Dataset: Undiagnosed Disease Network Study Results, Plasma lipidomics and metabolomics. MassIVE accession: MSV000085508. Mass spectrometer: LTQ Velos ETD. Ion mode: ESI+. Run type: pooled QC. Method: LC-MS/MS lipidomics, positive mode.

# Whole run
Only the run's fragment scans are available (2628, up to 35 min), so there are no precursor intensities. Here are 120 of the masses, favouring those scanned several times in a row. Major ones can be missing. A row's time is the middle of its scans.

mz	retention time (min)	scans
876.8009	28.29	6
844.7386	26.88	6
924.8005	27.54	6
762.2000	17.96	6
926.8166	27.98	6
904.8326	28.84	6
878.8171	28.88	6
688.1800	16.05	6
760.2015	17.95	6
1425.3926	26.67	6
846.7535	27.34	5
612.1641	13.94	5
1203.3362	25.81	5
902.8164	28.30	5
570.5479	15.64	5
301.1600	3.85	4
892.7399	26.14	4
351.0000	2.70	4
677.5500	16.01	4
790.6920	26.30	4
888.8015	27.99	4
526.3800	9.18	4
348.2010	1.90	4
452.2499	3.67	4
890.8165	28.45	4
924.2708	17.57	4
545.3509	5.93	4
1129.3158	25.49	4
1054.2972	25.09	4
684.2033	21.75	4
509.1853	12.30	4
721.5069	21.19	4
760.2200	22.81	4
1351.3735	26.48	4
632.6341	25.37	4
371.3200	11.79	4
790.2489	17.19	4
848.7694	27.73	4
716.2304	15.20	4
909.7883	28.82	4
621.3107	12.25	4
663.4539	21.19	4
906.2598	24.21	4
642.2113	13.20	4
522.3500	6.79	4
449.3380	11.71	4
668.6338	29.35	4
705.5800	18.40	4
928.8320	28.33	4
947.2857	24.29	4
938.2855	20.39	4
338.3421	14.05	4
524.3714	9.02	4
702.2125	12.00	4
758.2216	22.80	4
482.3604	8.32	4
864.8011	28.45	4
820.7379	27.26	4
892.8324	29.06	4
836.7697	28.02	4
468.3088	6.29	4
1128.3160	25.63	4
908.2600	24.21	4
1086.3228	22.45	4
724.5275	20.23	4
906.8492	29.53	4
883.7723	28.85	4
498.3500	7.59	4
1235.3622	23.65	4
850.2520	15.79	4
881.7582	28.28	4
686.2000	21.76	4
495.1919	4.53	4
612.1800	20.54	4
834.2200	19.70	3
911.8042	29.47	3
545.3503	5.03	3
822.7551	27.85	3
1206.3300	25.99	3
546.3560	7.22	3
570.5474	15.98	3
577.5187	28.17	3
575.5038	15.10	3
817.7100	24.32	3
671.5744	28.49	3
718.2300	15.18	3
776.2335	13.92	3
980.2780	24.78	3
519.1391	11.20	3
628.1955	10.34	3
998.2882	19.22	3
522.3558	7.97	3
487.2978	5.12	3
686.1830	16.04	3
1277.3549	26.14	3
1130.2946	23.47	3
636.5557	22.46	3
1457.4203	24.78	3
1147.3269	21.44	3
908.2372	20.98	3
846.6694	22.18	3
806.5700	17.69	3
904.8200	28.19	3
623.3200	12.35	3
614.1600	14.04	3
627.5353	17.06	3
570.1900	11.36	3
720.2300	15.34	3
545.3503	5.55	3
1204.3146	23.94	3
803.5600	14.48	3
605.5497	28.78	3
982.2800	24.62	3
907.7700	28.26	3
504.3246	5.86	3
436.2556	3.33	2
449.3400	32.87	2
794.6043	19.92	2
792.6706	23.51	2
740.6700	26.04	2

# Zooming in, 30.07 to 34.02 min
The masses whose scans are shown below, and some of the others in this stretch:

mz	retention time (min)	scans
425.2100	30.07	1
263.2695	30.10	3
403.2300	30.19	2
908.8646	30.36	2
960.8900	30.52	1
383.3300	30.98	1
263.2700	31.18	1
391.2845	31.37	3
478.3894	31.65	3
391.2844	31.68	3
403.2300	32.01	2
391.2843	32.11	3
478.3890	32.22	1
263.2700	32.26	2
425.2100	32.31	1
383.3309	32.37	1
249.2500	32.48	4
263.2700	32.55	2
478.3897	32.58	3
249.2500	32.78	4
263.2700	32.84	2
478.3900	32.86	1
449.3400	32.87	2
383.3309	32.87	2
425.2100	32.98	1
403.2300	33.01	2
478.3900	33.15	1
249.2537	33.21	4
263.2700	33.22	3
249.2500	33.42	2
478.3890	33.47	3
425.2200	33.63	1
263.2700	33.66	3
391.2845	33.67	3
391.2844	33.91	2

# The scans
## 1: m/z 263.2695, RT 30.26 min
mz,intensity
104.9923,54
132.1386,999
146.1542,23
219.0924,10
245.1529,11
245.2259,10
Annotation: Ion formula probably C14H35N2O2+.
Peak assignments:
  132.1386 C7H18NO+

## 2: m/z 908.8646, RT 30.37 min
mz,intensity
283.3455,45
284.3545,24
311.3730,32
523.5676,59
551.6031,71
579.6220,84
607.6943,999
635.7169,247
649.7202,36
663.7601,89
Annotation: Ion formula probably C57H114NO6+.

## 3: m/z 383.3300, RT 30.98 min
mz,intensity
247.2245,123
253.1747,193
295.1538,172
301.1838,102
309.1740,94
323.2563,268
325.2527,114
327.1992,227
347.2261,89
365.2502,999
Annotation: Ion formula probably C27H43O+. A better scan would help confirm this.

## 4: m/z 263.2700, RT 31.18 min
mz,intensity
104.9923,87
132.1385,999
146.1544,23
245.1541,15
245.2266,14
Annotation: Ion formula probably C14H35N2O2+.
Peak assignments:
  132.1385 C7H18NO+

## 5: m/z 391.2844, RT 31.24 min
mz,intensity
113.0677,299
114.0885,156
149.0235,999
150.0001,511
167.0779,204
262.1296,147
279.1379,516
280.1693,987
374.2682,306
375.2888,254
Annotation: Ion formula probably C24H39O4+.

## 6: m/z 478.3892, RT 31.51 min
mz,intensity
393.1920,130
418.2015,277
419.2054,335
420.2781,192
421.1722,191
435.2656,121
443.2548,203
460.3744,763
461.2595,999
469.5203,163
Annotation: Ion formula probably C29H52NO4+.

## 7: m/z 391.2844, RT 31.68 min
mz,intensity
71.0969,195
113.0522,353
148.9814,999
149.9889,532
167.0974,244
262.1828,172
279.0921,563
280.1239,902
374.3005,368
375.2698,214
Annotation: The ion is C24H39O4+. A better scan would help confirm this. Some main peaks are unassigned, so the spectrum may be mixed.

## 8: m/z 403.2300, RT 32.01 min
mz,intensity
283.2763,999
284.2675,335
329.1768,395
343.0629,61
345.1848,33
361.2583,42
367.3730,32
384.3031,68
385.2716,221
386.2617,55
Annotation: Ion formula probably C20H35O8+. A better scan would help confirm this.

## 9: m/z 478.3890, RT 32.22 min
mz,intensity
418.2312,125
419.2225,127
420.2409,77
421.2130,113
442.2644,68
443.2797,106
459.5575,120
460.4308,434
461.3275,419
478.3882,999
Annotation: Ion formula probably C29H52NO4+. A better scan would help confirm this.

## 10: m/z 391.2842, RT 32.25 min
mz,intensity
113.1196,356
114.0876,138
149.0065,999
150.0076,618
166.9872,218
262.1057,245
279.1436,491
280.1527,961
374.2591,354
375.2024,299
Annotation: Ion formula probably C24H39O4+. A better scan would help confirm this. Some main peaks are unassigned, so the spectrum may be mixed.

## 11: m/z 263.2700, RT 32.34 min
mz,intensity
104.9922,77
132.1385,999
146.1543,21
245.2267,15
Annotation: Ion formula probably C14H35N2O2+.
Peak assignments:
  132.1385 C7H18NO+

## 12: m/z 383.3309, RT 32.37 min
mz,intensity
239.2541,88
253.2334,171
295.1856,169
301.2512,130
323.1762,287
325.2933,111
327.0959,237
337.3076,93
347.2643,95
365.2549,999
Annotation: Ion formula probably C27H43O+. A better scan would help confirm this.

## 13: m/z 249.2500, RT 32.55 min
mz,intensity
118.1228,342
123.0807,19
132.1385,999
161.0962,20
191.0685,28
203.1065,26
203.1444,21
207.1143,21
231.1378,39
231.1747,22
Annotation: Not annotated.

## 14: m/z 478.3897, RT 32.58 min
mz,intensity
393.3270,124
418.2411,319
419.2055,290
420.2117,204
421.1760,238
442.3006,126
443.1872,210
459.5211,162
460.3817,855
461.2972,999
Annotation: Ion formula probably C29H52NO4+. A better scan would help confirm this.

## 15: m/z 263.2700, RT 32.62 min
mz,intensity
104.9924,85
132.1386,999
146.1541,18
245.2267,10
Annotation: Ion formula probably C14H35N2O2+.
Peak assignments:
  132.1386 C7H18NO+

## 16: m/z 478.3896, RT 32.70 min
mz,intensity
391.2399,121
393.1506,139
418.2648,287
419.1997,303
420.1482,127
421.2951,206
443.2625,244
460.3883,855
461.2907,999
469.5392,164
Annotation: Ion formula probably C29H52NO4+. A better scan would help confirm this.

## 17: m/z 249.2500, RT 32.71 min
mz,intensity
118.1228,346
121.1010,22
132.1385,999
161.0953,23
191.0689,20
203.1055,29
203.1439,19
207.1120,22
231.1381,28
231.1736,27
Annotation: No confident match or formula.

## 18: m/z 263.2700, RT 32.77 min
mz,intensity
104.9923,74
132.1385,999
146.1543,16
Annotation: Ion formula probably C14H35N2O2+.
Peak assignments:
  132.1385 C7H18NO+

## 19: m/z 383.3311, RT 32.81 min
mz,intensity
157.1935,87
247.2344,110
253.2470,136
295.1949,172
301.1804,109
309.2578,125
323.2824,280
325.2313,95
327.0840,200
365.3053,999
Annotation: Ion formula probably C27H43O+. A better scan would help confirm this.

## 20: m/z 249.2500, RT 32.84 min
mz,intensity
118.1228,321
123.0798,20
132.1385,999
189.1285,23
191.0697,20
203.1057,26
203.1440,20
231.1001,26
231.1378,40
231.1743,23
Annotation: No confident match or formula.

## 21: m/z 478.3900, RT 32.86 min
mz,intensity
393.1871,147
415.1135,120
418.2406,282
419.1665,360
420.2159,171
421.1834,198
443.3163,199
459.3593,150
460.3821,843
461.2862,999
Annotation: Ion formula probably C29H52NO4+. A better scan would help confirm this.

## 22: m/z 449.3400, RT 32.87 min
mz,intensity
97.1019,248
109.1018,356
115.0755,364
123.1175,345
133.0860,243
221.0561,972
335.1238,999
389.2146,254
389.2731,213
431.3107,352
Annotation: Small ions: 123.1175 C9H15+, 109.1018 C8H13+, 97.1019 C7H13+.

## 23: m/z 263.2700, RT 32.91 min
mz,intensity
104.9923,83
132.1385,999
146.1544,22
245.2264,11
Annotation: Ion formula probably C14H35N2O2+.
Peak assignments:
  132.1385 C7H18NO+

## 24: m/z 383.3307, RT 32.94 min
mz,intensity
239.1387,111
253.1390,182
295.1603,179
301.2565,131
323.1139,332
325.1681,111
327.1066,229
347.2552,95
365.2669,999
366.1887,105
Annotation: Ion formula probably C27H43O+. A better scan would help confirm this.

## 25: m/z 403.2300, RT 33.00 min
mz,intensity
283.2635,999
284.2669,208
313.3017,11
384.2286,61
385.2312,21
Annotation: Ion formula probably C20H35O8+. A better scan would help confirm this.

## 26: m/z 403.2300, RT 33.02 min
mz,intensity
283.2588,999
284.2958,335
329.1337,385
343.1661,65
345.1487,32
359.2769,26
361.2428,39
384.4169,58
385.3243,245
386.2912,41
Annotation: Ion formula probably C20H35O8+. A better scan would help confirm this.

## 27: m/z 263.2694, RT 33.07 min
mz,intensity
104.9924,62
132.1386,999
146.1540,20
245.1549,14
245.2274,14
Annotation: Ion formula probably C14H35N2O2+.
Peak assignments:
  132.1386 C7H18NO+

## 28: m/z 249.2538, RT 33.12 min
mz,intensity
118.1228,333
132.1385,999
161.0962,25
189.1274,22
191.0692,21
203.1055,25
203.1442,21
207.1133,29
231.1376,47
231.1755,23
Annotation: Small ions: 132.1385 C7H18NO+, 118.1228 C6H16NO+.

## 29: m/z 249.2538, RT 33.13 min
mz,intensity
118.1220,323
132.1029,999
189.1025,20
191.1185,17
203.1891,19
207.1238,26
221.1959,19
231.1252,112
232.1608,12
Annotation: Small ions: 118.1220 C6H16NO+.

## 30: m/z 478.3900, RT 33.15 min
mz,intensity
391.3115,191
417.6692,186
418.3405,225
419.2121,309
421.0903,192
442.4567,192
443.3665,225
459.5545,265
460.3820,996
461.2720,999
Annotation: Ion formula probably C29H52NO4+. A better scan would help confirm this.

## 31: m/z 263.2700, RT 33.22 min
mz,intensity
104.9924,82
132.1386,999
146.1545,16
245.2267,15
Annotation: Ion formula probably C14H35N2O2+.
Peak assignments:
  132.1386 C7H18NO+

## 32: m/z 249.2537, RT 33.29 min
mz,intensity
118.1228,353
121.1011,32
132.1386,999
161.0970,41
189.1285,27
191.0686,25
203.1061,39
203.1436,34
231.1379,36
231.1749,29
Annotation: Small ions: 132.1386 C7H18NO+, 118.1228 C6H16NO+.

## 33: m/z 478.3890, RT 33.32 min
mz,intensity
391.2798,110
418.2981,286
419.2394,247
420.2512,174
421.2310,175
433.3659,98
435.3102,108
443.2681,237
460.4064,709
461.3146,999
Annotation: Ion formula probably C29H52NO4+. A better scan would help confirm this.

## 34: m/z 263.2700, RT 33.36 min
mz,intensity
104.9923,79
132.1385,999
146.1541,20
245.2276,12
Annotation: Ion formula probably C14H35N2O2+.
Peak assignments:
  132.1385 C7H18NO+

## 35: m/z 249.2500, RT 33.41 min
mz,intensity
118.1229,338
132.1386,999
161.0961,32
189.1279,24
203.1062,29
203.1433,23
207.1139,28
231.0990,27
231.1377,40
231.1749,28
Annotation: Not annotated.

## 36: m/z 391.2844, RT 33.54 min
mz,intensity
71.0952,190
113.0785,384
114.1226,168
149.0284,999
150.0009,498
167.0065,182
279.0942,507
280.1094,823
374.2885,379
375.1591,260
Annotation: Ion formula probably C24H39O4+. Some main peaks are unassigned, so the spectrum may be mixed.

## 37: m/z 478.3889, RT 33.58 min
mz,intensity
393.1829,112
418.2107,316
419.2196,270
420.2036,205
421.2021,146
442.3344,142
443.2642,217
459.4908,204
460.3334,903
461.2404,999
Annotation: Ion formula probably C29H52NO4+. A better scan would help confirm this.

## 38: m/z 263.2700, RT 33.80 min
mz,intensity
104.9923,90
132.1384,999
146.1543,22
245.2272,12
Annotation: Ion formula probably C14H35N2O2+.
Peak assignments:
  132.1384 C7H18NO+

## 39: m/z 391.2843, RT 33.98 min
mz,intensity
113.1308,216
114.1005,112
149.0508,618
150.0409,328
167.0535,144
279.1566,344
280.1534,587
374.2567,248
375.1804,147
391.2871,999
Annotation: The ion is C24H39O4+. A better scan would help confirm this. Some main peaks are unassigned, so the spectrum may be mixed.

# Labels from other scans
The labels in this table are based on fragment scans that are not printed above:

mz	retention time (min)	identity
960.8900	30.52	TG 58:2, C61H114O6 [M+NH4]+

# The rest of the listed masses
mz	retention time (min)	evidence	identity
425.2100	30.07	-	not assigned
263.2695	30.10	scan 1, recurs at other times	tentatively C14H35N2O2+ (perhaps background, or a peak's tail)
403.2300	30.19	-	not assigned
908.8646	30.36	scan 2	tentatively C57H114NO6+
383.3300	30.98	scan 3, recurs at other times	tentatively C27H43O+ (perhaps background, or a peak's tail)
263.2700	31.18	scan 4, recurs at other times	tentatively C14H35N2O2+ (perhaps background, or a peak's tail)
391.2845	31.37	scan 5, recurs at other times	tentatively C24H39O4+ (perhaps background, or a peak's tail)
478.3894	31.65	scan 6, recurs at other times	tentatively C29H52NO4+ (perhaps background, or a peak's tail)
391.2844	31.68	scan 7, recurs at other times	probably C24H39O4+ (the spectrum may be mixed) (perhaps background, or a peak's tail)
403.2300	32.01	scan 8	tentatively C20H35O8+
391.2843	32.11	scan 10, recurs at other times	tentatively C24H39O4+ (the spectrum may be mixed) (perhaps background, or a peak's tail)
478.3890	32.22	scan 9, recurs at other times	tentatively C29H52NO4+ (perhaps background, or a peak's tail)
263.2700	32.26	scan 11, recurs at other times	tentatively C14H35N2O2+ (perhaps background, or a peak's tail)
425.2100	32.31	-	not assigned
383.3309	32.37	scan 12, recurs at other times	tentatively C27H43O+ (perhaps background, or a peak's tail)
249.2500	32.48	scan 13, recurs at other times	not assigned (perhaps background, or a peak's tail)
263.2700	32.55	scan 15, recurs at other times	tentatively C14H35N2O2+ (perhaps background, or a peak's tail)
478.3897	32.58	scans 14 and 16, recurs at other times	tentatively C29H52NO4+ (perhaps background, or a peak's tail)
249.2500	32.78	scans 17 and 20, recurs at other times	not assigned (perhaps background, or a peak's tail)
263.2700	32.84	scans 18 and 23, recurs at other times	tentatively C14H35N2O2+ (perhaps background, or a peak's tail)
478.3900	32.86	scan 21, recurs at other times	tentatively C29H52NO4+ (perhaps background, or a peak's tail)
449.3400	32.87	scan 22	not assigned
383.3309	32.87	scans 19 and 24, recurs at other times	tentatively C27H43O+ (perhaps background, or a peak's tail)
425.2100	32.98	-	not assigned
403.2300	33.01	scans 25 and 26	tentatively C20H35O8+
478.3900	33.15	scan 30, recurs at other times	tentatively C29H52NO4+ (perhaps background, or a peak's tail)
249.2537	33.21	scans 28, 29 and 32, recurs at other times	not assigned (perhaps background, or a peak's tail)
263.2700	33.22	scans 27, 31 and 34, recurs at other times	tentatively C14H35N2O2+ (perhaps background, or a peak's tail)
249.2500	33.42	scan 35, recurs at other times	not assigned (perhaps background, or a peak's tail)
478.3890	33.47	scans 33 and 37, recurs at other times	tentatively C29H52NO4+ (perhaps background, or a peak's tail)
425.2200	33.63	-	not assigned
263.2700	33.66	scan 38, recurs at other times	tentatively C14H35N2O2+ (perhaps background, or a peak's tail)
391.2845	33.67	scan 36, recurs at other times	tentatively C24H39O4+ (the spectrum may be mixed) (perhaps background, or a peak's tail)
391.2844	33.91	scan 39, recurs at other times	probably C24H39O4+ (the spectrum may be mixed) (perhaps background, or a peak's tail)